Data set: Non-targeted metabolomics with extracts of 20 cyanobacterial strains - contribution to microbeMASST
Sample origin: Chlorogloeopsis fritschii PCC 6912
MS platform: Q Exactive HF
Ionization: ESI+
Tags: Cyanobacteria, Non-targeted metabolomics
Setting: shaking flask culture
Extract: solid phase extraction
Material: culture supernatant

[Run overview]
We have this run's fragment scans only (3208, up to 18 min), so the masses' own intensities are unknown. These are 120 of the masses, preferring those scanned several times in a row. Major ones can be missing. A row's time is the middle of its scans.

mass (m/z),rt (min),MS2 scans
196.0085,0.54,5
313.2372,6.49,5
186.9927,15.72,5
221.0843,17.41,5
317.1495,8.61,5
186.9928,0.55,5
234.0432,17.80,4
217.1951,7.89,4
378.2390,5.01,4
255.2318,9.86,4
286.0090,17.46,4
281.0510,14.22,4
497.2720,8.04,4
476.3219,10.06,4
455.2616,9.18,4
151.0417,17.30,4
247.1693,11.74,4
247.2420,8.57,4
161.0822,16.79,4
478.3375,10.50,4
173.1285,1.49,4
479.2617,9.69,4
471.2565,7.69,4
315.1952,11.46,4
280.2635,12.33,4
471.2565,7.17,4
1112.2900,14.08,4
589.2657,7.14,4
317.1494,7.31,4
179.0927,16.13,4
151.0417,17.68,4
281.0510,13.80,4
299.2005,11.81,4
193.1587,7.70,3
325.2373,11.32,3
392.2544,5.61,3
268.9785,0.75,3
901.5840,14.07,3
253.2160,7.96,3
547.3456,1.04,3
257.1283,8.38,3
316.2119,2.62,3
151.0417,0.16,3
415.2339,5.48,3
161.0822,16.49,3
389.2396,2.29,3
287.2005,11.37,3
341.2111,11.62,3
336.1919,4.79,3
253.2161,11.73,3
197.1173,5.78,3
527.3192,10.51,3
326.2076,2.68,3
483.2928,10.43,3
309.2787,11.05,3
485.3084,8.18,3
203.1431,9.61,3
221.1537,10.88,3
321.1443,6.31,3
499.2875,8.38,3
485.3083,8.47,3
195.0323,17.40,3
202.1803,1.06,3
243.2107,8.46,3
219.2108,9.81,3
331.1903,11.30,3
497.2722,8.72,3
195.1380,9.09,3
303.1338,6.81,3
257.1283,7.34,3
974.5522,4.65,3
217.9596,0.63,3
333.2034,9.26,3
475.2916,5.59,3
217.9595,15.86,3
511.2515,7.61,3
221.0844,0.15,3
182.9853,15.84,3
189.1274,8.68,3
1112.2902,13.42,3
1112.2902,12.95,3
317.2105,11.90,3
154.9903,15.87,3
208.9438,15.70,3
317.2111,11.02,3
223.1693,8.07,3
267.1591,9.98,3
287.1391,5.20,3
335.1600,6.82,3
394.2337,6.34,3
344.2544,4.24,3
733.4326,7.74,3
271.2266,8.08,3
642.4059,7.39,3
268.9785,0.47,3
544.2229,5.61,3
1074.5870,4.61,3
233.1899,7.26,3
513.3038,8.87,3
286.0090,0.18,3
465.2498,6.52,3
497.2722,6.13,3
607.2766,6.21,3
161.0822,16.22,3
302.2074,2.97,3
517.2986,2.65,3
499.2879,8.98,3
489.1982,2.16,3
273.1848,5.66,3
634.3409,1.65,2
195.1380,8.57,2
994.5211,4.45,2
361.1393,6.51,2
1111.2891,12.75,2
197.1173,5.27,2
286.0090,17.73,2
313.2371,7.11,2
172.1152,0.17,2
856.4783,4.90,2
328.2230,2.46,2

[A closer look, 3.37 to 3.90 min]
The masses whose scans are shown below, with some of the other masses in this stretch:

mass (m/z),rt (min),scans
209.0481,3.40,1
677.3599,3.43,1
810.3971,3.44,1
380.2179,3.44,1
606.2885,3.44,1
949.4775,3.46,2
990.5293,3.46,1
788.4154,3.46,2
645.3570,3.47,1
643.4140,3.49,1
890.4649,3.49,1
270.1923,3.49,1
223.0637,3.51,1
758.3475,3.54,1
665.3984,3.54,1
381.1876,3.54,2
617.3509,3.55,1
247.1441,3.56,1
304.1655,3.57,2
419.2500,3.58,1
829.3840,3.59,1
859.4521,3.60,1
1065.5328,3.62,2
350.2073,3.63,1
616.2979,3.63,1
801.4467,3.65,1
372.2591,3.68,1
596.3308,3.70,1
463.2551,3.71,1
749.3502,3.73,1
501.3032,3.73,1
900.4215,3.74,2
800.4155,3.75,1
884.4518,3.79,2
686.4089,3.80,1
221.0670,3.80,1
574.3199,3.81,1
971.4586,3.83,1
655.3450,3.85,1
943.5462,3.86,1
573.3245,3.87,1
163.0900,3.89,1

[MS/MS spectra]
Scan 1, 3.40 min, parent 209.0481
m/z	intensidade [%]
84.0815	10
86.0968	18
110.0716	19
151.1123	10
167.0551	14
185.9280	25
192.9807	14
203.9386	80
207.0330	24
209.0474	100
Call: Likely inorganic or metal-containing ion. This scan alone may not settle the call. Estimated probability 0.78.

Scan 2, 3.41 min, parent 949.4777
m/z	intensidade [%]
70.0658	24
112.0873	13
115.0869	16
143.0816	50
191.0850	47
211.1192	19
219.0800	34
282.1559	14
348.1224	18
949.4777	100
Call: Low-mass fragments fit 143.0816 C6H11N2O2+, 115.0869 C5H11N2O+, 112.0873 C5H10N3+.

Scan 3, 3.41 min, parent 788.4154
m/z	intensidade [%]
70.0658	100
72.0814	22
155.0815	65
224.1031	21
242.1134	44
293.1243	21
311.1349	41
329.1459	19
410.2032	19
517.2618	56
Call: Low-mass fragments fit 155.0815 C7H11N2O2+, 72.0814 C4H10N+, 70.0658 C4H8N+.

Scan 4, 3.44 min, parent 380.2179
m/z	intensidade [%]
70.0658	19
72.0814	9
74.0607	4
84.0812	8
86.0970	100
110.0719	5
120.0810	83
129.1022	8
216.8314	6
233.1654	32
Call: C19H30N3O5+; most likely C19H29N3O5 as [M+H]+. No structure assigned. Estimated probability 0.97. Class: Polypeptides.
Possible structures for C19H29N3O5 [M+H]+ (probability):
  Ile-Phe-Thr, CCC(C)C(N)C(=O)NC(Cc1ccccc1)C(=O)NC(C(=O)O)C(C)O, p=0.22
  Leu-Phe-Thr, CC(C)CC(N)C(=O)NC(Cc1ccccc1)C(=O)NC(C(=O)O)C(C)O, p=0.19
  something else, p=0.59
Fragment ions:
  m/z 233.1654 C14H21N2O+ loss of C5H9NO4
  m/z 129.1022 C6H13N2O+
  m/z 120.0810 C8H10N+
  m/z 110.0719 C5H8N3+
  m/z 86.0970 C5H12N+
  m/z 84.0812 C5H10N+
  m/z 74.0607 C3H8NO+
  m/z 72.0814 C4H10N+
  m/z 70.0658 C4H8N+

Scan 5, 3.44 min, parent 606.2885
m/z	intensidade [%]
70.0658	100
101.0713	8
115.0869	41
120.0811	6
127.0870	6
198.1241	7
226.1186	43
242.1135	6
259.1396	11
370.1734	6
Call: C27H40N7O9+; most likely C27H39N7O9 as [M+H]+. No structure assigned. Estimated probability 0.77.
Possible structures for C27H39N7O9 [M+H]+ (probability):
  CC(N)C(=O)NC(C)C(=O)N1CCCC1C(=O)NC(CCC(N)=O)C(=O)NCC(=O)NC(Cc1ccc(O)cc1)C(=O)O (in silico), p=0.09
  CC(O)C(NC(=O)CNC(=O)C(CCC(N)=O)NC(=O)C1CCCN1C(=O)C(N)Cc1ccccc1)C(=O)NCC(=O)O (in silico), p=0.03
  something else, p=0.88
Fragment ions:
  m/z 370.1734 C15H24N5O6+
  m/z 259.1396 C8H17N7O3+•
  m/z 242.1135 C10H16N3O4+
  m/z 226.1186 C10H16N3O3+
  m/z 198.1241 C9H16N3O2+
  m/z 127.0870 C6H11N2O+
  m/z 120.0811 C8H10N+
  m/z 115.0869 C5H11N2O+
  m/z 101.0713 C4H9N2O+
  m/z 70.0658 C4H8N+

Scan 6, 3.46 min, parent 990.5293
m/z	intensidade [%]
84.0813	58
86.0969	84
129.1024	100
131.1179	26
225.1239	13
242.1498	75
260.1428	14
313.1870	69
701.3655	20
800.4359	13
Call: Low-mass fragments fit 131.1179 C6H15N2O+, 129.1024 C6H13N2O+, 86.0969 C5H12N+, 84.0813 C5H10N+.

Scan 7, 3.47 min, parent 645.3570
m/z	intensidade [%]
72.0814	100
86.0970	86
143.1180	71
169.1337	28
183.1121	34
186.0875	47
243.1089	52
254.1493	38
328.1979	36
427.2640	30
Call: Low-mass fragments fit 169.1337 C9H17N2O+, 143.1180 C7H15N2O+, 86.0970 C5H12N+, 72.0814 C4H10N+.

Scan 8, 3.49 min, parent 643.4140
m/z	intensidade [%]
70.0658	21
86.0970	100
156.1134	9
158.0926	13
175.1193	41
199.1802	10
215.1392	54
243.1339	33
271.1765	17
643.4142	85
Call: C29H55N8O8+; most likely C29H54N8O8 as [M+H]+. No structure assigned. Estimated probability 0.98. Class: Polypeptides.
Fragment ions:
  m/z 643.4142 C29H55N8O8+ precursor
  m/z 271.1765 C12H23N4O3+
  m/z 243.1339 C11H19N2O4+
  m/z 215.1392 C10H19N2O3+
  m/z 199.1802 C11H23N2O+
  m/z 175.1193 C6H15N4O2+
  m/z 158.0926 C6H12N3O2+
  m/z 156.1134 C7H14N3O+
  m/z 86.0970 C5H12N+
  m/z 70.0658 C4H8N+

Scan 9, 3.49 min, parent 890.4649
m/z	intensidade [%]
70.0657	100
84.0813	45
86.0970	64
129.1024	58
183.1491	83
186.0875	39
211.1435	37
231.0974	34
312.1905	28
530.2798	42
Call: Low-mass fragments fit 129.1024 C6H13N2O+, 86.0970 C5H12N+, 84.0813 C5H10N+, 70.0657 C4H8N+.

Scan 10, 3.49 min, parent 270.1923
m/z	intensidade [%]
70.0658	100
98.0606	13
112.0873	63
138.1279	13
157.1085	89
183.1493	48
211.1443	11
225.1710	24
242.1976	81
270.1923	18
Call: The ion is C12H24N5O2+. Estimated probability 0.99. Class: Carboxylic acids and derivatives.
Fragment ions:
  m/z 270.1923 C12H24N5O2+ precursor
  m/z 242.1976 C11H24N5O+ loss of CO
  m/z 225.1710 C11H21N4O+ loss of CH3NO
  m/z 211.1443 C11H19N2O2+ loss of CH5N3
  m/z 183.1493 C10H19N2O+ loss of C2H5N3O
  m/z 157.1085 C6H13N4O+ loss of C6H11NO
  m/z 138.1279 C9H16N+ loss of C3H8N4O2
  m/z 112.0873 C5H10N3+ loss of C7H14N2O2
  m/z 98.0606 C5H8NO+ loss of C7H16N4O
  m/z 70.0658 C4H8N+

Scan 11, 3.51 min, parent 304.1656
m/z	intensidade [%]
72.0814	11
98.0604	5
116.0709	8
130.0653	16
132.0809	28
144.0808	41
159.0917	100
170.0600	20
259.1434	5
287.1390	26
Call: [M+H]+ of C16H21N3O3; probably tryptophylvaline, CC(C)C(NC(=O)C(N)Cc1c[nH]c2ccccc12)C(=O)O or a near isomer. Estimated probability 0.75.
Fragment ions:
  m/z 287.1390 C16H19N2O3+ loss of NH3
  m/z 170.0600 C11H8NO+ loss of C5H14N2O2
  m/z 159.0917 C10H11N2+ loss of C6H11NO3
  m/z 144.0808 C10H10N+ loss of C6H12N2O3
  m/z 132.0809 C9H10N+ loss of C7H12N2O3
  m/z 130.0653 C9H8N+ loss of C7H14N2O3
  m/z 116.0709 C5H10NO2+ loss of C11H12N2O
  m/z 98.0604 C5H8NO+
  m/z 72.0814 C4H10N+

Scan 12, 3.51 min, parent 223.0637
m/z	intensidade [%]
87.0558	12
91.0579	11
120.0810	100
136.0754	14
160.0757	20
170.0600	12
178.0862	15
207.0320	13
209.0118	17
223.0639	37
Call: Low-mass fragments fit 160.0757 C10H10NO+, 120.0810 C8H10N+.

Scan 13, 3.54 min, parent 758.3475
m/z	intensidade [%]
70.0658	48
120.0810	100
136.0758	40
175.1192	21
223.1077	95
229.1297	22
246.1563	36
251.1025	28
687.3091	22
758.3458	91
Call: Level 4: C40H45F2N7O6 | [M+H]+.
Fragment ions:
  m/z 758.3458 C40H46F2N7O6+ precursor
  m/z 687.3091 C40H40FN6O4+
  m/z 251.1025 C12H15N2O4+
  m/z 246.1563 C9H20N5O3+
  m/z 229.1297 C9H17N4O3+
  m/z 223.1077 C11H15N2O3+
  m/z 175.1192 C6H15N4O2+
  m/z 136.0758 C8H10NO+
  m/z 120.0810 C8H10N+
  m/z 70.0658 C4H8N+

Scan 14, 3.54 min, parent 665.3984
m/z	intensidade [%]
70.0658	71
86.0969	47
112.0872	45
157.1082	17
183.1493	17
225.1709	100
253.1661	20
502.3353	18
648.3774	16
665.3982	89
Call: Elutes with scan 8, and together they fit one molecule, C29H54N8O8, as [M+H]+ there and [M+Na]+ here. Going by this scan only: Low-mass fragments fit 112.0872 C5H10N3+, 86.0969 C5H12N+, 70.0658 C4H8N+.

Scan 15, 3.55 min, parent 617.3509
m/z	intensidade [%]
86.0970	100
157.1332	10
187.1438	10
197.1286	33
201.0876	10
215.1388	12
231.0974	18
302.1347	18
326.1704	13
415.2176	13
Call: Low-mass fragments fit 86.0970 C5H12N+.

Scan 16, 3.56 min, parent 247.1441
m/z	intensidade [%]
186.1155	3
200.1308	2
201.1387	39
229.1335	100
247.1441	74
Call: The ion is C14H19N2O2+. Estimated probability 1.00.
Fragment ions:
  m/z 247.1441 C14H19N2O2+ precursor
  m/z 229.1335 C14H17N2O+ loss of H2O
  m/z 201.1387 C13H17N2+ loss of CH2O2

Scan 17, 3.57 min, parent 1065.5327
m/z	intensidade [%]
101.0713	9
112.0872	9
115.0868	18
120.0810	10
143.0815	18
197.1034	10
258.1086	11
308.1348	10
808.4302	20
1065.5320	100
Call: Low-mass fragments fit 143.0815 C6H11N2O2+, 120.0810 C8H10N+, 115.0868 C5H11N2O+, 112.0872 C5H10N3+, 101.0713 C4H9N2O+.

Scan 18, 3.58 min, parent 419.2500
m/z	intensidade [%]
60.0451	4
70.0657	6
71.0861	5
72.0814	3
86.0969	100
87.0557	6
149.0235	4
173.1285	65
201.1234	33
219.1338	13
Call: C18H35N4O7+; most likely C18H34N4O7 as [M+H]+. No structure assigned. Estimated probability 0.98. Class: Polypeptides.
Fragment ions:
  m/z 219.1338 C9H19N2O4+
  m/z 201.1234 C9H17N2O3+
  m/z 173.1285 C8H17N2O2+
  m/z 87.0557 C3H7N2O+
  m/z 86.0969 C5H12N+
  m/z 71.0861 C5H11+
  m/z 70.0657 C4H8N+

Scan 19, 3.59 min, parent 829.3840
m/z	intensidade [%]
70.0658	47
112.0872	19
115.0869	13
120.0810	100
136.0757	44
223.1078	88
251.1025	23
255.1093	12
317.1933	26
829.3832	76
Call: Low-mass fragments fit 136.0757 C8H10NO+, 120.0810 C8H10N+, 115.0869 C5H11N2O+, 112.0872 C5H10N3+, 70.0658 C4H8N+.

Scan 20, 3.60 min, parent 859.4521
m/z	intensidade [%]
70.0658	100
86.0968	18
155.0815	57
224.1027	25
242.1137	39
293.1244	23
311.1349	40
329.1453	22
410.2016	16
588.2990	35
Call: Low-mass fragments fit 155.0815 C7H11N2O2+, 86.0968 C5H12N+, 70.0658 C4H8N+.

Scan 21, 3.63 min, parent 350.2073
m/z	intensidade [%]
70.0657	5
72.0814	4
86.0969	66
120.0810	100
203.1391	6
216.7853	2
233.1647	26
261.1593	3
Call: [M+H]+ of C18H27N3O4; a weak lead is Phe-Ile-Ala, CCC(C)C(NC(=O)C(N)Cc1ccccc1)C(=O)NC(C)C(=O)O or something close to it. Estimated probability 0.52. Class: Polypeptides.
Possible structures for C18H27N3O4 [M+H]+ (probability):
  Phe-Ile-Ala, CCC(C)C(NC(=O)C(N)Cc1ccccc1)C(=O)NC(C)C(=O)O, p=0.07
  Leu-Phe-Ala, CC(C)CC(N)C(=O)NC(Cc1ccccc1)C(=O)NC(C)C(=O)O, p=0.06
  Ile-Phe-Ala, CCC(C)C(N)C(=O)NC(Cc1ccccc1)C(=O)NC(C)C(=O)O, p=0.04
  Phe-Ala-Ile, CCC(C)C(NC(=O)C(C)NC(=O)C(N)Cc1ccccc1)C(=O)O, p=0.03
  something else, p=0.80
Fragment ions:
  m/z 233.1647 C14H21N2O+ loss of C4H7NO3
  m/z 203.1391 C9H19N2O3+ loss of C9H9NO
  m/z 120.0810 C8H10N+
  m/z 86.0969 C5H12N+
  m/z 70.0657 C4H8N+

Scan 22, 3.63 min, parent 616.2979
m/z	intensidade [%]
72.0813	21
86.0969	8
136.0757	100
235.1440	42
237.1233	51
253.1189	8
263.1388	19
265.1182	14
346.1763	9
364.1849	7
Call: C30H42N5O9+; most likely C30H41N5O9 as [M+H]+. No structure assigned. Estimated probability 0.98.
Possible structures for C30H41N5O9 [M+H]+ (probability):
  CC(NC(=O)C(Cc1ccc(O)cc1)NC(=O)C(NC(=O)C(NC(=O)C(N)Cc1ccc(O)cc1)C(C)C)C(C)O)C(=O)O (in silico), p=0.15
  something else, p=0.85
Fragment ions:
  m/z 346.1763 C18H24N3O4+
  m/z 265.1182 C13H17N2O4+
  m/z 253.1189 C12H17N2O4+
  m/z 237.1233 C12H17N2O3+
  m/z 235.1440 C13H19N2O2+
  m/z 136.0757 C8H10NO+
  m/z 86.0969 C5H12N+
  m/z 72.0813 C4H10N+

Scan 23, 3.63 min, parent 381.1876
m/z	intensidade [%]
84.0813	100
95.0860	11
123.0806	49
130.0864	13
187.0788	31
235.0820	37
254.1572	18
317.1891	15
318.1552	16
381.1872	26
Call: Low-mass fragments fit 130.0864 C6H12NO2+, 123.0806 C8H11O+, 95.0860 C7H11+, 84.0813 C5H10N+.

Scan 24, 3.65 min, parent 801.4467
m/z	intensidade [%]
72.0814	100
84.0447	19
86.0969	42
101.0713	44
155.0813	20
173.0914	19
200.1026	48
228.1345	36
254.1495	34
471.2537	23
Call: Low-mass fragments fit 101.0713 C4H9N2O+, 86.0969 C5H12N+, 84.0447 C4H6NO+, 72.0814 C4H10N+.

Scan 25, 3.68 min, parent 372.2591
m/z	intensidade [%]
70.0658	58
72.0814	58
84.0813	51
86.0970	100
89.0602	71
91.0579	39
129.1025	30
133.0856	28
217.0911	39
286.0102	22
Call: The ion is C16H38NO8+. This scan alone may not settle the call. Estimated probability 0.94.
Fragment ions:
  m/z 133.0856 C6H13O3+
  m/z 89.0602 C4H9O2+

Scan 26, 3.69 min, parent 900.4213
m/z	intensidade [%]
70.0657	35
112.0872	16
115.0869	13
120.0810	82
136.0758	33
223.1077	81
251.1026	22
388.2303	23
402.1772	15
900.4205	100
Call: Low-mass fragments fit 136.0758 C8H10NO+, 120.0810 C8H10N+, 115.0869 C5H11N2O+, 112.0872 C5H10N3+, 70.0657 C4H8N+.

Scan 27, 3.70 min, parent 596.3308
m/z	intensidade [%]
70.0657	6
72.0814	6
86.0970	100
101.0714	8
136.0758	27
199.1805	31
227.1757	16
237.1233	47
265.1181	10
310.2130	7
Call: Low-mass fragments fit 136.0758 C8H10NO+, 101.0714 C4H9N2O+, 86.0970 C5H12N+, 72.0814 C4H10N+, 70.0657 C4H8N+.

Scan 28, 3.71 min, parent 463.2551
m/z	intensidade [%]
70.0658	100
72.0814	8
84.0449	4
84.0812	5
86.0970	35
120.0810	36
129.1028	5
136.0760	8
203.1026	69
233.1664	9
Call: The ion is C23H35N4O6+. Estimated probability 1.00. Class: Polypeptides.
Fragment ions:
  m/z 233.1664 C14H21N2O+
  m/z 203.1026 C8H15N2O4+
  m/z 136.0760 C8H10NO+
  m/z 129.1028 C6H13N2O+
  m/z 120.0810 C8H10N+
  m/z 86.0970 C5H12N+
  m/z 84.0812 C5H10N+
  m/z 72.0814 C4H10N+
  m/z 70.0658 C4H8N+

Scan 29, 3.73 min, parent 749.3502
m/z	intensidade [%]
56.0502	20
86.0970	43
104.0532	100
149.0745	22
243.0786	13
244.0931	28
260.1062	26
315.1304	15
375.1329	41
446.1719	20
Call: Low-mass fragments fit 86.0970 C5H12N+.

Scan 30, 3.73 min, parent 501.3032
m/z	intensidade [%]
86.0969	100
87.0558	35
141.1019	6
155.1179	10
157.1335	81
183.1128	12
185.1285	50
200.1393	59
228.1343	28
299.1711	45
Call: C22H41N6O7+; most likely C22H40N6O7 as [M+H]+. No structure assigned. Estimated probability 0.71.
Fragment ions:
  m/z 228.1343 C10H18N3O3+
  m/z 200.1393 C9H18N3O2+
  m/z 185.1285 C9H17N2O2+
  m/z 183.1128 C9H15N2O2+
  m/z 157.1335 C8H17N2O+
  m/z 155.1179 C8H15N2O+
  m/z 141.1019 C7H13N2O+
  m/z 87.0558 C3H7N2O+
  m/z 86.0969 C5H12N+

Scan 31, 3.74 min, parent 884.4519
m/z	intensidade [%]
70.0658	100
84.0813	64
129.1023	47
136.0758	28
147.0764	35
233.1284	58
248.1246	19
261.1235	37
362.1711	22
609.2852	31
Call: Low-mass fragments fit 147.0764 C5H11N2O3+, 136.0758 C8H10NO+, 129.1023 C6H13N2O+, 84.0813 C5H10N+, 70.0658 C4H8N+.

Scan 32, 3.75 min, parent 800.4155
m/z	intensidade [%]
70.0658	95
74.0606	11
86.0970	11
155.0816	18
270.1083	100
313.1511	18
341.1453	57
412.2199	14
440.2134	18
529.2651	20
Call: Low-mass fragments fit 155.0816 C7H11N2O2+, 86.0970 C5H12N+, 74.0606 C3H8NO+, 70.0658 C4H8N+.

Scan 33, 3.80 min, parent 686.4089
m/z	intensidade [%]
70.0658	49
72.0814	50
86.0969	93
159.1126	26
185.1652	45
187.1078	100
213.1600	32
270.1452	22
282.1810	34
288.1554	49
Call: Ion formula probably C31H56N7O10+. The call may need more than this one scan. Estimated probability 0.54.
Fragment ions:
  m/z 288.1554 C12H22N3O5+
  m/z 282.1810 C12H22N6O2+•
  m/z 270.1452 C12H20N3O4+
  m/z 213.1600 C11H21N2O2+
  m/z 187.1078 C8H15N2O3+
  m/z 185.1652 C10H21N2O+
  m/z 159.1126 C7H15N2O2+
  m/z 86.0969 C5H12N+
  m/z 72.0814 C4H10N+
  m/z 70.0658 C4H8N+

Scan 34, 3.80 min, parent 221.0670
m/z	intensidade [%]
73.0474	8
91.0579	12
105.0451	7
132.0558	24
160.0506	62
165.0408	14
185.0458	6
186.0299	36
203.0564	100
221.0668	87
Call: [M+H]+ of 6-propionylpteridine-2,4(1H,3H)-dione (C9H8N4O3); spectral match. CCC(=O)c1cnc2[nH]c(=O)[nH]c(=O)c2n1.
Fragment ions:
  m/z 221.0668 C9H9N4O3+ precursor
  m/z 203.0564 C9H7N4O2+ loss of H2O
  m/z 185.0458 C9H5N4O+ loss of 2 H2O
  m/z 165.0408 C6H5N4O2+ loss of C3H4O
  m/z 160.0506 C8H6N3O+ loss of CH3NO2
  m/z 132.0558 C7H6N3+ loss of C2H3NO3
  m/z 105.0451 C6H5N2+ loss of C3H4N2O3

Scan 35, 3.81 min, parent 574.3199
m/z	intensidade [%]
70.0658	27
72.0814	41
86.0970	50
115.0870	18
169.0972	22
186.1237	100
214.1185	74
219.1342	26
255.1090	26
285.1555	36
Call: Low-mass fragments fit 169.0972 C8H13N2O2+, 115.0870 C5H11N2O+, 86.0970 C5H12N+, 72.0814 C4H10N+.

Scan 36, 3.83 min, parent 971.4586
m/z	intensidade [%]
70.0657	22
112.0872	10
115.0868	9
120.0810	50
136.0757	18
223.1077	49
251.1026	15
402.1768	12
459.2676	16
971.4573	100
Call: Low-mass fragments fit 136.0757 C8H10NO+, 120.0810 C8H10N+, 115.0868 C5H11N2O+, 112.0872 C5H10N3+, 70.0657 C4H8N+.

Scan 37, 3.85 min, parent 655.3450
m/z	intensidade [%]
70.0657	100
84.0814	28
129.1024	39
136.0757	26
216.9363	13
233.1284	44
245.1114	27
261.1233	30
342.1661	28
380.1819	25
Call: Ion formula probably C33H47N6O8+. Estimated probability 0.56.
Fragment ions:
  m/z 380.1819 C18H26N3O6+
  m/z 342.1661 C15H24N3O6+
  m/z 261.1233 C14H17N2O3+
  m/z 233.1284 C13H17N2O2+
  m/z 136.0757 C8H10NO+
  m/z 129.1024 C6H13N2O+
  m/z 84.0814 C5H10N+
  m/z 70.0657 C4H8N+

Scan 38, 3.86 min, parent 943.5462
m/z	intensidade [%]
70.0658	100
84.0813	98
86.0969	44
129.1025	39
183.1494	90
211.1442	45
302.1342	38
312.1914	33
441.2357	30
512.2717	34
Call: Ion formula probably C42H75N10O14+. This ion alone may not settle the call. Estimated probability 0.56.
Fragment ions:
  m/z 312.1914 C13H24N6O3+•
  m/z 302.1342 C10H18N6O5+•
  m/z 211.1442 C11H19N2O2+
  m/z 183.1494 C10H19N2O+
  m/z 129.1025 C6H13N2O+
  m/z 86.0969 C5H12N+
  m/z 84.0813 C5H10N+
  m/z 70.0658 C4H8N+

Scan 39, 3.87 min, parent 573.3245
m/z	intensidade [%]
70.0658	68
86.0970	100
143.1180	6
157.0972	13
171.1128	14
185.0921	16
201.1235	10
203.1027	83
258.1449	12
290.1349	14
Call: Ion formula probably C25H45N6O9+. Estimated probability 0.50.
Fragment ions:
  m/z 290.1349 C11H20N3O6+
  m/z 258.1449 C11H20N3O4+
  m/z 203.1027 C8H15N2O4+
  m/z 201.1235 C9H17N2O3+
  m/z 185.0921 C8H13N2O3+
  m/z 171.1128 C8H15N2O2+
  m/z 157.0972 C7H13N2O2+
  m/z 143.1180 C7H15N2O+
  m/z 86.0970 C5H12N+
  m/z 70.0658 C4H8N+

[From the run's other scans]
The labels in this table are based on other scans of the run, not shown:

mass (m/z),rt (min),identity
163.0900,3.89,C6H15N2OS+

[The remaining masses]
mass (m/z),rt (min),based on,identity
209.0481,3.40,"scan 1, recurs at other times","probably an inorganic or metal-containing ion (perhaps background, or a peak's tail)"
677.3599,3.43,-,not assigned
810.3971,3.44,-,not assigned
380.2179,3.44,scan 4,probably C19H29N3O5 [M+H]+
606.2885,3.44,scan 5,probably C27H39N7O9 [M+H]+
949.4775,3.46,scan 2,not assigned
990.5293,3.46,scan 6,not assigned
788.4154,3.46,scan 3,not assigned
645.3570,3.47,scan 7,not assigned
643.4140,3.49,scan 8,probably C29H54N8O8 [M+H]+
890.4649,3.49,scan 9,not assigned
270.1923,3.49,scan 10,C12H24N5O2+
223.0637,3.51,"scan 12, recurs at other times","not assigned (perhaps background, or a peak's tail)"
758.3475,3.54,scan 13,probably C40H45F2N7O6 [M+H]+
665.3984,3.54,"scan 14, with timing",probably [M+Na]+ of the molecule that gives 643.4140 (C29H54N8O8)
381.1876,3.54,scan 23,not assigned
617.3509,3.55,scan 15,not assigned
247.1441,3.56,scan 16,C14H19N2O2+
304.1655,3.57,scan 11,"likely tryptophylvaline or an isomer, C16H21N3O3 [M+H]+"
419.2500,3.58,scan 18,probably C18H34N4O7 [M+H]+
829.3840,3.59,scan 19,not assigned
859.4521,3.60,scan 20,not assigned
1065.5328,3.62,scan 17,not assigned
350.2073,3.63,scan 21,"tentatively Phe-Ile-Ala or an isomer, C18H27N3O4 [M+H]+"
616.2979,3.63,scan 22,probably C30H41N5O9 [M+H]+
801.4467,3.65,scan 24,not assigned
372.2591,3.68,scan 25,probably C16H38NO8+
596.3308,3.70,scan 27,not assigned
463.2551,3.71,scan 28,C23H35N4O6+
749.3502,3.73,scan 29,not assigned
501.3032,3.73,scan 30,probably C22H40N6O7 [M+H]+
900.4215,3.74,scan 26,not assigned
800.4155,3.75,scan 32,not assigned
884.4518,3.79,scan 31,not assigned
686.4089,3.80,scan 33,tentatively C31H56N7O10+
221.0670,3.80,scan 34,"putatively 6-propionylpteridine-2,4(1H,3H)-dione, C9H8N4O3 [M+H]+"
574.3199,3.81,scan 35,not assigned
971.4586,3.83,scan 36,not assigned
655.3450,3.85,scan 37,tentatively C33H47N6O8+
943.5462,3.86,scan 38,tentatively C42H75N10O14+
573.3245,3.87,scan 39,tentatively C25H45N6O9+

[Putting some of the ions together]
- At 3.49 min, 2 masses probably come from one molecule, C29H54N8O8: 643.4140 [M+H]+ and 665.3984 [M+Na]+.